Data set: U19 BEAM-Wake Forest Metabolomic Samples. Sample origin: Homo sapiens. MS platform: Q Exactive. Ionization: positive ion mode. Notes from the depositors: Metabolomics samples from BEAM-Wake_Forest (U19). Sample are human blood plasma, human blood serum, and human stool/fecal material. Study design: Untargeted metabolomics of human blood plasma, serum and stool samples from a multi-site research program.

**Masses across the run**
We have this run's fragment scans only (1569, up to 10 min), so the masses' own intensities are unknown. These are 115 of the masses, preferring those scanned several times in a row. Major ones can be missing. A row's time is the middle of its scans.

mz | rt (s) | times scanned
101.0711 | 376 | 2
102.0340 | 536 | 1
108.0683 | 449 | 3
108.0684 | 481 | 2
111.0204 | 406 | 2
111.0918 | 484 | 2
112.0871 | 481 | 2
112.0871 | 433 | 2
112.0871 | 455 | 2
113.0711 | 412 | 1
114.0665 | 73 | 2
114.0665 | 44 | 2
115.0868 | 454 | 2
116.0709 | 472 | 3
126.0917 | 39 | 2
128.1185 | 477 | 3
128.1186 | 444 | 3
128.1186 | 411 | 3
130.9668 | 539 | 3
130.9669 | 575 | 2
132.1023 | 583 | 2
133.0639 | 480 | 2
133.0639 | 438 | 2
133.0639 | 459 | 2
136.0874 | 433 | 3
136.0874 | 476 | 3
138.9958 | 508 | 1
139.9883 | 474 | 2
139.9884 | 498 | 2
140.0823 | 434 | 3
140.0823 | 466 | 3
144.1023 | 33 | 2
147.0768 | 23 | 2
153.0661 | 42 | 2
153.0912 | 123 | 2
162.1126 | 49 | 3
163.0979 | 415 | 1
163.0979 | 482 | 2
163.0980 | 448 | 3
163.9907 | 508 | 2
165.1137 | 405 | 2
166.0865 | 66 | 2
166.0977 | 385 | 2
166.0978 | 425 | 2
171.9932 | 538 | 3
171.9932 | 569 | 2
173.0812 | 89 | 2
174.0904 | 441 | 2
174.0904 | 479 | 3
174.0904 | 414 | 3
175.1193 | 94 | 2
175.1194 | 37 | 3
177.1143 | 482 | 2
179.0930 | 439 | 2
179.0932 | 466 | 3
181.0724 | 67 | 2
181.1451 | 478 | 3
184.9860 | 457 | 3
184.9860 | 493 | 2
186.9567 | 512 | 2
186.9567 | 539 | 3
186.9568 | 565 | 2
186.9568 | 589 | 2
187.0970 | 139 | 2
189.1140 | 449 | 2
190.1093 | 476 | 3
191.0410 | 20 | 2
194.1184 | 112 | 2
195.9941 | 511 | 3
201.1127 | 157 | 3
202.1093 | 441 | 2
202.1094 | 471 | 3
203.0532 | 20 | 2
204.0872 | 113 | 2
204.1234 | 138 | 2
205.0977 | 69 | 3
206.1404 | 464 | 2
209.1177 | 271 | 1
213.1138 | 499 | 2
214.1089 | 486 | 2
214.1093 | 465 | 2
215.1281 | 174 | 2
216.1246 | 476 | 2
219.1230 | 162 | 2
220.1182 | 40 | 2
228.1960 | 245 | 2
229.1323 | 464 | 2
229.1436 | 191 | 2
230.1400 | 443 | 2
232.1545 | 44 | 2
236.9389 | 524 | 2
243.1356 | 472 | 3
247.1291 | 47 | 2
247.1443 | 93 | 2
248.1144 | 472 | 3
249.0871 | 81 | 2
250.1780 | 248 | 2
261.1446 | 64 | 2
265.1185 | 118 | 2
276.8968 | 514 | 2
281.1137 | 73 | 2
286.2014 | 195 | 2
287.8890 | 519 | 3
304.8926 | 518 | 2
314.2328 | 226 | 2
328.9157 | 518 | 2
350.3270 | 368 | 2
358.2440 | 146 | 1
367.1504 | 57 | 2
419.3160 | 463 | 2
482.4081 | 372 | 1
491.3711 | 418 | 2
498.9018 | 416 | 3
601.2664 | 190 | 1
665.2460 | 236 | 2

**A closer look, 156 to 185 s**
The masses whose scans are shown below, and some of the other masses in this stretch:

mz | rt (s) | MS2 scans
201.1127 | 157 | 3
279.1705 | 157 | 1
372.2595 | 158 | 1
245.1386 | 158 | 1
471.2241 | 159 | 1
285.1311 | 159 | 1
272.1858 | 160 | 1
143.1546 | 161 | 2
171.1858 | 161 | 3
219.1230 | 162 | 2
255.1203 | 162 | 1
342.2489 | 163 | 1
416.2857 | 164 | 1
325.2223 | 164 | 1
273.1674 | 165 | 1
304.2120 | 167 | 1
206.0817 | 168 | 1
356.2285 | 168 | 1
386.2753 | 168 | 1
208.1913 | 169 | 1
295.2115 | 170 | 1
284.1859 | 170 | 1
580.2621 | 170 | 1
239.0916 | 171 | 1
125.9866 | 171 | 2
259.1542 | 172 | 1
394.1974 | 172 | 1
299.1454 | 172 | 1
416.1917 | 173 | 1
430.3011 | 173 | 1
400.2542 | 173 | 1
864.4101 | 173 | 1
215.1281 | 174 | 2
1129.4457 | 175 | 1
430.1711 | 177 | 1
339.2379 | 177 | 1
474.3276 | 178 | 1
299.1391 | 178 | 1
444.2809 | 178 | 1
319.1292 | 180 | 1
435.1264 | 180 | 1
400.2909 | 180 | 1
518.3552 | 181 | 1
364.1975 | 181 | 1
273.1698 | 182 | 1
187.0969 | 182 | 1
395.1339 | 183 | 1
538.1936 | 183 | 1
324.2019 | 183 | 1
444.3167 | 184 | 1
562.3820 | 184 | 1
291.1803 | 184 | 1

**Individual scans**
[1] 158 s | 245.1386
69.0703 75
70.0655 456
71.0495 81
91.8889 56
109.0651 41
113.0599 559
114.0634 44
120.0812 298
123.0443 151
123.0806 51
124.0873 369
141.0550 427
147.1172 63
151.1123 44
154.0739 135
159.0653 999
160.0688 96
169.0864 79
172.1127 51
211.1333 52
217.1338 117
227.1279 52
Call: Low-mass fragments fit 172.1127 C12H14N+, 169.0864 C9H13O3+, 159.0653 C7H11O4+, 141.0550 C7H9O3+, 124.0873 C6H10N3+, 123.0806 C8H11O+, 120.0812 C8H10N+, 113.0599 C6H9O2+, 71.0495 C4H7O+, 70.0655 C4H8N+, 69.0703 C5H9+. Possible markers: 120.0812 (phenylalanine immonium), 70.0655 (proline immonium).

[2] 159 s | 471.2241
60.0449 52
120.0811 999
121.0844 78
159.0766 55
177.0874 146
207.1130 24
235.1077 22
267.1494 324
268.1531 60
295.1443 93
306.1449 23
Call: C24H31N4O6+; most likely C24H30N4O6 as [M+H]+. No structure assigned. Likely class: Polypeptides.
Annotated peaks: 60.0449 = C2H6NO+ | 120.0811 = C8H10N+ | 159.0766 = C6H11N2O3+ | 177.0874 = C6H13N2O4+ | 267.1494 = C17H19N2O+ | 295.1443 = C18H19N2O2+
Chance of each structure for C24H30N4O6 [M+H]+: CC(NC(=O)C(CO)NC(=O)C(Cc1ccccc1)NC(=O)C(N)Cc1ccccc1)C(=O)O (in silico) 0.21 | none of these 0.79

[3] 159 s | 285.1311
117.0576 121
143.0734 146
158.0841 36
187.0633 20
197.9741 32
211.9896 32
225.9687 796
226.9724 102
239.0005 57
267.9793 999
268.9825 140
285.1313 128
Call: Best ion formula, uncertain: C12H22NaO6+. Another ion of the same compound would help confirm this. Much of the strong signal is not assigned to this ion.

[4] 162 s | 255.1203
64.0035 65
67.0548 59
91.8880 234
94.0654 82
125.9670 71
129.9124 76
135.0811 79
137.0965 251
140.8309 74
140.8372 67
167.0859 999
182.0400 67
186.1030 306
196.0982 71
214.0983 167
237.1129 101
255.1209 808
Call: Low-mass fragments fit 94.0654 C6H8N+, 67.0548 C5H7+.

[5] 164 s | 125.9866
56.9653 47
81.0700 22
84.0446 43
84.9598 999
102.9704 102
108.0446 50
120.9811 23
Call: Likely calcium adduct ion: CaC3H4NO2+.

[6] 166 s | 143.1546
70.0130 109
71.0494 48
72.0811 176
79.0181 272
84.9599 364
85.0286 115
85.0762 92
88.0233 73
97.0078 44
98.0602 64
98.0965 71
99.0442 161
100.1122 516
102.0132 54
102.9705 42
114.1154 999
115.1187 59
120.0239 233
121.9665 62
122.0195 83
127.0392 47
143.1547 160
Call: C8H19N2+; most likely C8H18N2 as [M+H]+. No structure assigned.
Annotated peaks: 72.0811 = C4H10N+ (loss of C4H9N) | 85.0762 = C4H9N2+ (loss of C4H10) | 98.0965 = C6H12N+ (loss of C2H7N) | 100.1122 = C6H14N+ (loss of C2H5N) | 143.1547 = C8H19N2+ precursor

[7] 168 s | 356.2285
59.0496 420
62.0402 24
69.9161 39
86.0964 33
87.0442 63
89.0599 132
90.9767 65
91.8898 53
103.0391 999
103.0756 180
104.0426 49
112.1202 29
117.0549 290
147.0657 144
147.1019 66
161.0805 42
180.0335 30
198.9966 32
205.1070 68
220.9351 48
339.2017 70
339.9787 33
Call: [M+NH4]+ of C15H30O8; a weak lead is CCOC(=O)COCCOCCOCCOCCOCCOC or something close to it. Likely class: Carboxylic acids and derivatives.
Annotated peaks: 59.0496 = C3H7O+ | 87.0442 = C4H7O2+ | 89.0599 = C4H9O2+ | 103.0391 = C4H7O3+ | 103.0756 = C5H11O2+ | 117.0549 = C5H9O3+ | 147.0657 = C6H11O4+ | 147.1019 = C7H15O3+ | 161.0805 = C7H13O4+ | 339.2017 = C15H31O8+ (loss of NH3)
Chance of each structure for C15H30O8 [M+NH4]+: CCOCCOCCOCCOCCOCCOCC(=O)OC 0.06 | CCOC(=O)COCCOCCOCCOCCOCCOC 0.06 | none of these 0.88

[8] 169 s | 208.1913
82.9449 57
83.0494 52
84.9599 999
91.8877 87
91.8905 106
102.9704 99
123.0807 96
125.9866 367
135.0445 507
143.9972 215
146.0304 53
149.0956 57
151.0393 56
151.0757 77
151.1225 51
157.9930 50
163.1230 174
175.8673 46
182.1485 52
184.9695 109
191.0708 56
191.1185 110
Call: Likely inorganic or metal-containing ion. This scan alone may not settle the call.

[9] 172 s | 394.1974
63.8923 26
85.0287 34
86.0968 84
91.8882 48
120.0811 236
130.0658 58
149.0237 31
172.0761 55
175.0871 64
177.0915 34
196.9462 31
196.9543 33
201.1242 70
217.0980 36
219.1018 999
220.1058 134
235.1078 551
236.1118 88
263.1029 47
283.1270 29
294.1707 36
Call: Best ion formula, uncertain: C19H28N3O6+.
Annotated peaks: 86.0968 = C5H12N+ | 120.0811 = C8H10N+ | 130.0658 = C9H8N+ | 172.0761 = C11H10NO+ | 175.0871 = C10H11N2O+ | 201.1242 = C9H17N2O3+ | 219.1018 = C13H15O3+ | 235.1078 = C12H15N2O3+ | 263.1029 = C13H15N2O4+
Chance of each structure for C19H27N3O6 [M+H]+: Asp-Phe-Leu, CC(C)CC(NC(=O)C(Cc1ccccc1)NC(=O)C(N)CC(=O)O)C(=O)O 0.08 | Phe-Asp-Leu, CC(C)CC(NC(=O)C(CC(=O)O)NC(=O)C(N)Cc1ccccc1)C(=O)O 0.04 | Asp-Phe-Ile, CCC(C)C(NC(=O)C(Cc1ccccc1)NC(=O)C(N)CC(=O)O)C(=O)O 0.04 | none of these 0.84

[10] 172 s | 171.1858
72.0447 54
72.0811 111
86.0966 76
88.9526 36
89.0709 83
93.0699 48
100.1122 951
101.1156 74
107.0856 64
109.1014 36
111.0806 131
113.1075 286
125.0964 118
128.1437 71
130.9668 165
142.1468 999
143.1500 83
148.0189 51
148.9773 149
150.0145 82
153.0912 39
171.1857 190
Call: C10H23N2+; most likely C10H22N2 as [M+H]+. No structure assigned.
Annotated peaks: 72.0811 = C4H10N+ (loss of C6H13N) | 86.0966 = C5H12N+ (loss of C5H11N) | 93.0699 = C7H9+ | 100.1122 = C6H14N+ (loss of C4H9N) | 113.1075 = C6H13N2+ (loss of C4H10) | 128.1437 = C8H18N+ (loss of C2H5N) | 171.1857 = C10H23N2+ precursor
Chance of each structure for C10H22N2 [M+H]+: N,N,N',N'-tetraethylethene-1,2-diamine, CCN(C=CN(CC)CC)CC 0.17 | none of these 0.83

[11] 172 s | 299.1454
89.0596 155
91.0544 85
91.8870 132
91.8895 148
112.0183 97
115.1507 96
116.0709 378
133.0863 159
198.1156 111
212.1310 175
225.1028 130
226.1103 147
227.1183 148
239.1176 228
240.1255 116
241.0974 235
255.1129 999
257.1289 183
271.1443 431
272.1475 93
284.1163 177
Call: Low-mass fragments fit 133.0863 C6H13O3+, 116.0709 C5H10NO2+, 91.0544 C7H7+, 89.0596 C4H9O2+. Possible markers: 133.0863 (polyethylene glycol unit), 89.0596 (polyethylene glycol unit).

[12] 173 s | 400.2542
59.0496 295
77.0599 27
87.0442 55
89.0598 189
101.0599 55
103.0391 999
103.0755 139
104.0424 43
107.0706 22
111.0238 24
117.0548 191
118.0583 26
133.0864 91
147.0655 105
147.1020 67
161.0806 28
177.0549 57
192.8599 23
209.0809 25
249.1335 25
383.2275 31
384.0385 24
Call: C17H38NO9+; most likely C17H34O9 as [M+NH4]+. No structure assigned. Likely class: Carboxylic acids and derivatives.
Annotated peaks: 59.0496 = C3H7O+ | 87.0442 = C4H7O2+ | 89.0598 = C4H9O2+ | 101.0599 = C5H9O2+ | 103.0391 = C4H7O3+ | 103.0755 = C5H11O2+ | 117.0548 = C5H9O3+ | 133.0864 = C6H13O3+ | 147.0655 = C6H11O4+ | 147.1020 = C7H15O3+ | 177.0549 = C10H9O3+
Chance of each structure for C17H34O9 [M+NH4]+: CCOCCOCCOCCOCCOCCOCCOCC(=O)OC 0.14 | CCOC(=O)COCCOCCOCCOCCOCCOCCOC 0.12 | none of these 0.74

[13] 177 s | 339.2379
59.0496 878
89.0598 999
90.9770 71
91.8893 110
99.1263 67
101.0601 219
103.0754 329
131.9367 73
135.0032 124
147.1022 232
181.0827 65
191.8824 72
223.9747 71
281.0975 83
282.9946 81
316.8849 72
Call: C16H35O7+; most likely C16H34O7 as [M+H]+. No structure assigned. Likely class: Organooxygen compounds.
Annotated peaks: 59.0496 = C3H7O+ | 89.0598 = C4H9O2+ | 101.0601 = C5H9O2+ | 103.0754 = C5H11O2+ | 147.1022 = C7H15O3+

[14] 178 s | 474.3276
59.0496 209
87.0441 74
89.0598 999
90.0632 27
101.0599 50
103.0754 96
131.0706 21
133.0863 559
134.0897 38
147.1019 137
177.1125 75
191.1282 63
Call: C21H48NO10+; most likely C21H44O10 as [M+NH4]+. No structure assigned. Likely class: Organooxygen compounds.
Annotated peaks: 59.0496 = C3H7O+ | 87.0441 = C4H7O2+ | 89.0598 = C4H9O2+ | 101.0599 = C5H9O2+ | 103.0754 = C5H11O2+ | 133.0863 = C6H13O3+ | 147.1019 = C7H15O3+ | 177.1125 = C8H17O4+ | 191.1282 = C9H19O4+
Chance of each structure for C21H44O10 [M+NH4]+: CCOCCOCCOCCOCCOCCOCCOCCOCCOCCOC 0.12 | none of these 0.88

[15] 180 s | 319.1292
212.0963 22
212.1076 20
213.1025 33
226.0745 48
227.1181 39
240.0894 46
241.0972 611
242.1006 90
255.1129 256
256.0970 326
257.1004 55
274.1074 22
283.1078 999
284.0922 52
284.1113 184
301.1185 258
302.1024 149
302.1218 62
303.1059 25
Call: C16H19N2O5+; most likely C16H18N2O5 as [M+H]+. No structure assigned.
Annotated peaks: 241.0972 = C14H13N2O2+ (loss of C2H6O3) | 255.1129 = C15H15N2O2+ (loss of CH2O2 + H2O) | 256.0970 = C15H14NO3+ (loss of CH5NO2) | 283.1078 = C16H15N2O3+ (loss of 2 H2O) | 284.0922 = C16H14NO4+ (loss of H2O + NH3) | 301.1185 = C16H17N2O4+ (loss of H2O) | 302.1024 = C16H16NO5+ (loss of NH3)
Chance of each structure for C16H18N2O5 [M+H]+: C=CC1=C(C)C(=O)NC1(O)C=C1NC(=O)C(CCC(=O)O)=C1C 0.19 | C=CC1=C(C)C(=O)NC1=CC1(O)NC(=O)C(CCC(=O)O)=C1C 0.08 | C=CC1=C(C)C(O)(C=C2NC(=O)C(CCC(=O)O)=C2C)NC1=O 0.06 | none of these 0.67

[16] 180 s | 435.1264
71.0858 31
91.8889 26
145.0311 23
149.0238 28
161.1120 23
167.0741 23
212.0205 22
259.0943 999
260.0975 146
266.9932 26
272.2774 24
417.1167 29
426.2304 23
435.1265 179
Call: C19H24NaO10+; most likely C19H24O10 as [M+Na]+. No structure assigned. Likely class: Organooxygen compounds.
Annotated peaks: 259.0943 = C13H16NaO4+ | 435.1265 = C19H24NaO10+ precursor

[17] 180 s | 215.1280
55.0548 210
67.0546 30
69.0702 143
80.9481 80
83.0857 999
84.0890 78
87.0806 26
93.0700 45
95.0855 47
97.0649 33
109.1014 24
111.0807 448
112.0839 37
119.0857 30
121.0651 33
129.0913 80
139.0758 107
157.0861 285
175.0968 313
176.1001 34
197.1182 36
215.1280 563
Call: Composition C11H19O4+; not identified further.
Annotated peaks: 55.0548 = C4H7+ | 69.0702 = C5H9+ | 83.0857 = C6H11+ | 93.0700 = C7H9+ | 95.0855 = C7H11+ | 111.0807 = C7H11O+ | 129.0913 = C7H13O2+ (loss of C4H6O2) | 139.0758 = C8H11O2+ (loss of C3H8O2) | 157.0861 = C8H13O3+ (loss of C3H6O) | 175.0968 = C8H15O4+ (loss of C3H4) | 215.1280 = C11H19O4+ precursor

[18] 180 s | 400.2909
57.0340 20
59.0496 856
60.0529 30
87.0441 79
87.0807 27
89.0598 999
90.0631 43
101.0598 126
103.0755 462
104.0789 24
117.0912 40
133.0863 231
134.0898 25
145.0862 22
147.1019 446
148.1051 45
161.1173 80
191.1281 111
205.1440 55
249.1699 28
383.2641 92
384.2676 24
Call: C18H42NO8+; most likely C18H38O8 as [M+NH4]+. No structure assigned. Likely class: Organooxygen compounds.
Annotated peaks: 59.0496 = C3H7O+ | 87.0441 = C4H7O2+ | 89.0598 = C4H9O2+ | 101.0598 = C5H9O2+ | 103.0755 = C5H11O2+ | 117.0912 = C6H13O2+ | 133.0863 = C6H13O3+ | 147.1019 = C7H15O3+ | 161.1173 = C8H17O3+ | 191.1281 = C9H19O4+ | 205.1440 = C10H21O4+ | 383.2641 = C18H39O8+ (loss of NH3)

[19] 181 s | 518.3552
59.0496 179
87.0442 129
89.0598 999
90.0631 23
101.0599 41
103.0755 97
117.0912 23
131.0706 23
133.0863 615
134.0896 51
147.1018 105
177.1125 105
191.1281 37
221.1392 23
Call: C23H52NO11+; most likely C23H48O11 as [M+NH4]+. No structure assigned. Likely class: Organooxygen compounds.
Annotated peaks: 59.0496 = C3H7O+ | 87.0442 = C4H7O2+ | 89.0598 = C4H9O2+ | 101.0599 = C5H9O2+ | 103.0755 = C5H11O2+ | 133.0863 = C6H13O3+ | 147.1018 = C7H15O3+ | 177.1125 = C8H17O4+

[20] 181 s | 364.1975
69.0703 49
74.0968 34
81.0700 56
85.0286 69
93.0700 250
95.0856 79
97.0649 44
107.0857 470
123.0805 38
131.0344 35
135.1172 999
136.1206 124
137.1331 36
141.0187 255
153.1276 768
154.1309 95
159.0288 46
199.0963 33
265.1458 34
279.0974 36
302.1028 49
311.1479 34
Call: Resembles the [M+NH4]+ spectrum of 2-(hydroxymethyl)-6-(6-hydroxy-6-methyl-3-propan-2-ylcyclohex-3-en-1-yl)oxyoxane-3,4,5-triol (CC(C)C1=CCC(C)(O)C(OC2OC(CO)C(O)C(O)C2O)C1, m/z 350.2173); the precursor differs by +O -H2. Ion C16H30NO8+, neutral C16H26O8. The formula is firmer than the structure.
Annotated peaks: 69.0703 = C5H9+ | 81.0700 = C6H9+ | 85.0286 = C4H5O2+ | 93.0700 = C7H9+ | 95.0856 = C7H11+ | 107.0857 = C8H11+ | 123.0805 = C8H11O+ | 135.1172 = C10H15+ | 141.0187 = C6H5O4+ | 153.1276 = C10H17O+ | 159.0288 = C6H7O5+

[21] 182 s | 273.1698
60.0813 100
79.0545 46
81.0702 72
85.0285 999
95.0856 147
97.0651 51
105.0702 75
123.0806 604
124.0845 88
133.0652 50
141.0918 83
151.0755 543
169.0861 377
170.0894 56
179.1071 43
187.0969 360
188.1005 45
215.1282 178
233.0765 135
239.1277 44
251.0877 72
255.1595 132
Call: Composition C14H25O5+; not identified further.
Annotated peaks: 79.0545 = C6H7+ | 81.0702 = C6H9+ | 85.0285 = C4H5O2+ | 95.0856 = C7H11+ | 97.0651 = C6H9O+ | 105.0702 = C8H9+ | 123.0806 = C8H11O+ | 133.0652 = C9H9O+ | 141.0918 = C8H13O2+ | 169.0861 = C9H13O3+ | 179.1071 = C11H15O2+ | 187.0969 = C9H15O4+ (loss of C5H10O) | 215.1282 = C11H19O4+ (loss of C3H6O) | 239.1277 = C13H19O4+ | 255.1595 = C14H23O4+ (loss of H2O)

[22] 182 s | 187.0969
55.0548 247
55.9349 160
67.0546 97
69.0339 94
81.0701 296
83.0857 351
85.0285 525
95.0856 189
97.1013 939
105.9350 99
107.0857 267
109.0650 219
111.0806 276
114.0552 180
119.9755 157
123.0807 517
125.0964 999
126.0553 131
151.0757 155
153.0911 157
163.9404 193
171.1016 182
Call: Composition C9H15O4+; not identified further.
Annotated peaks: 55.0548 = C4H7+ | 67.0546 = C5H7+ | 69.0339 = C4H5O+ | 81.0701 = C6H9+ | 83.0857 = C6H11+ | 85.0285 = C4H5O2+ | 95.0856 = C7H11+ (loss of C2H4O4) | 97.1013 = C7H13+ (loss of C2H2O4) | 107.0857 = C8H11+ (loss of CH4O4) | 109.0650 = C7H9O+ (loss of C2H6O3) | 111.0806 = C7H11O+ (loss of C2H4O3) | 123.0807 = C8H11O+ (loss of CH2O2 + H2O) | 125.0964 = C8H13O+ (loss of CH2O3) | 151.0757 = C9H11O2+ (loss of 2 H2O)

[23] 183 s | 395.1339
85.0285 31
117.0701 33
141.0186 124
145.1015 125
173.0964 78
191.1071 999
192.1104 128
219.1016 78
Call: Composition C19H23O9+; not identified further.
Annotated peaks: 141.0186 = C6H5O4+ | 145.1015 = C11H13+ | 173.0964 = C12H13O+ | 191.1071 = C12H15O2+ | 219.1016 = C13H15O3+

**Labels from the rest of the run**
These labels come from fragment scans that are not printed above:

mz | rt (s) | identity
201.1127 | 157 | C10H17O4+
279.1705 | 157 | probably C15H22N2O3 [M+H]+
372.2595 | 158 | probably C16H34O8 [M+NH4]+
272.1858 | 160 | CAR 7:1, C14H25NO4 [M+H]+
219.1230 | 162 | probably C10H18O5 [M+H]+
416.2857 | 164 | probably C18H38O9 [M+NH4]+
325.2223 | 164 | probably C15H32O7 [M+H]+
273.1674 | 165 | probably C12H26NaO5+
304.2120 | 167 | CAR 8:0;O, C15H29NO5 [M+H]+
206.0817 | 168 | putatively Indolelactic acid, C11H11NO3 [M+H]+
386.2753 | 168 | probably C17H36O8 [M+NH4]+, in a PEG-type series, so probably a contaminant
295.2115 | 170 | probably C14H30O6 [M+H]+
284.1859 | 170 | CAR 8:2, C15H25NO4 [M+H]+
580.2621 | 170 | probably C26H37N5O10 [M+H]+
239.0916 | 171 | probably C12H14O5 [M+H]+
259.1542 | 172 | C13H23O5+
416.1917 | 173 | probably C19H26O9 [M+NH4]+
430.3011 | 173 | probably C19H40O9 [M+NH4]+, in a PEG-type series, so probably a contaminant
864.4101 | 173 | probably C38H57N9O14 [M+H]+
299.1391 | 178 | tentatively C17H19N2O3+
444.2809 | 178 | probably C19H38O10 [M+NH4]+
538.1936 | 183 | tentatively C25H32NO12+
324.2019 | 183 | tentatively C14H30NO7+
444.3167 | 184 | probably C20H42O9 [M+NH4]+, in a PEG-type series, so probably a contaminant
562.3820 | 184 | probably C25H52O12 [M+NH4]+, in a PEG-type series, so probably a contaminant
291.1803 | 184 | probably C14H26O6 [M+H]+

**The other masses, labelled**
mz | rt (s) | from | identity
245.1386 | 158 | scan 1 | unlabelled
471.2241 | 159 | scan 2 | probably C24H30N4O6 [M+H]+
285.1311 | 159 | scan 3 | tentatively C12H22NaO6+ (the spectrum may be mixed)
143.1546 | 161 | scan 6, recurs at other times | probably C8H18N2 [M+H]+ (perhaps background, or a peak's tail)
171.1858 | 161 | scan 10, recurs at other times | probably C10H22N2 [M+H]+ (perhaps background, or a peak's tail)
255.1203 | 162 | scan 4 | unlabelled
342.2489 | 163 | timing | probably [M+NH4]+ of the molecule that gives 325.2223 (C15H32O7)
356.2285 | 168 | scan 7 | tentatively CCOC(=O)COCCOCCOCCOCCOCCOC or an isomer, C15H30O8 [M+NH4]+, usually a lab contaminant
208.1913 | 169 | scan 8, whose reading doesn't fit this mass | unlabelled
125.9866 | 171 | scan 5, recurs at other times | probably a calcium adduct ion (perhaps background, or a peak's tail)
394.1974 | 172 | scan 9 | tentatively C19H28N3O6+
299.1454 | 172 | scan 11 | unlabelled
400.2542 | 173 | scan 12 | probably C17H34O9 [M+NH4]+
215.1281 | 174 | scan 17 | C11H19O4+
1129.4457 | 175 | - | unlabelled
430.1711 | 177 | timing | probably [M+NH4]+ of the molecule that gives 435.1264 (C19H24O10)
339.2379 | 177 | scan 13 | probably C16H34O7 [M+H]+
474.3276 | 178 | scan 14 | probably C21H44O10 [M+NH4]+, in a PEG-type series, so probably a contaminant
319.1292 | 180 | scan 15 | probably C16H18N2O5 [M+H]+
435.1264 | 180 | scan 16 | probably C19H24O10 [M+Na]+
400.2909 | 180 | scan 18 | probably C18H38O8 [M+NH4]+, in a PEG-type series, so probably a contaminant
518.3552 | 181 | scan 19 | probably C23H48O11 [M+NH4]+, in a PEG-type series, so probably a contaminant
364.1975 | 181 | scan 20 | probably C16H26O8 [M+NH4]+
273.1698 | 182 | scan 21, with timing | probably [M+H-H2O]+ of the molecule that gives 291.1803 (C14H26O6)
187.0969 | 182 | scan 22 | C9H15O4+
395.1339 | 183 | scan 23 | C19H23O9+

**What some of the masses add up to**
- At 164 s, 2 masses probably come from one molecule, C15H32O7: 325.2223 [M+H]+ and 342.2489 [M+NH4]+.
- At 180 s, 2 masses probably come from one molecule, C19H24O10: 435.1264 [M+Na]+ and 430.1711 [M+NH4]+.
- At 184 s, 2 masses probably come from one molecule, C14H26O6: 291.1803 [M+H]+ and 273.1698 [M+H-H2O]+.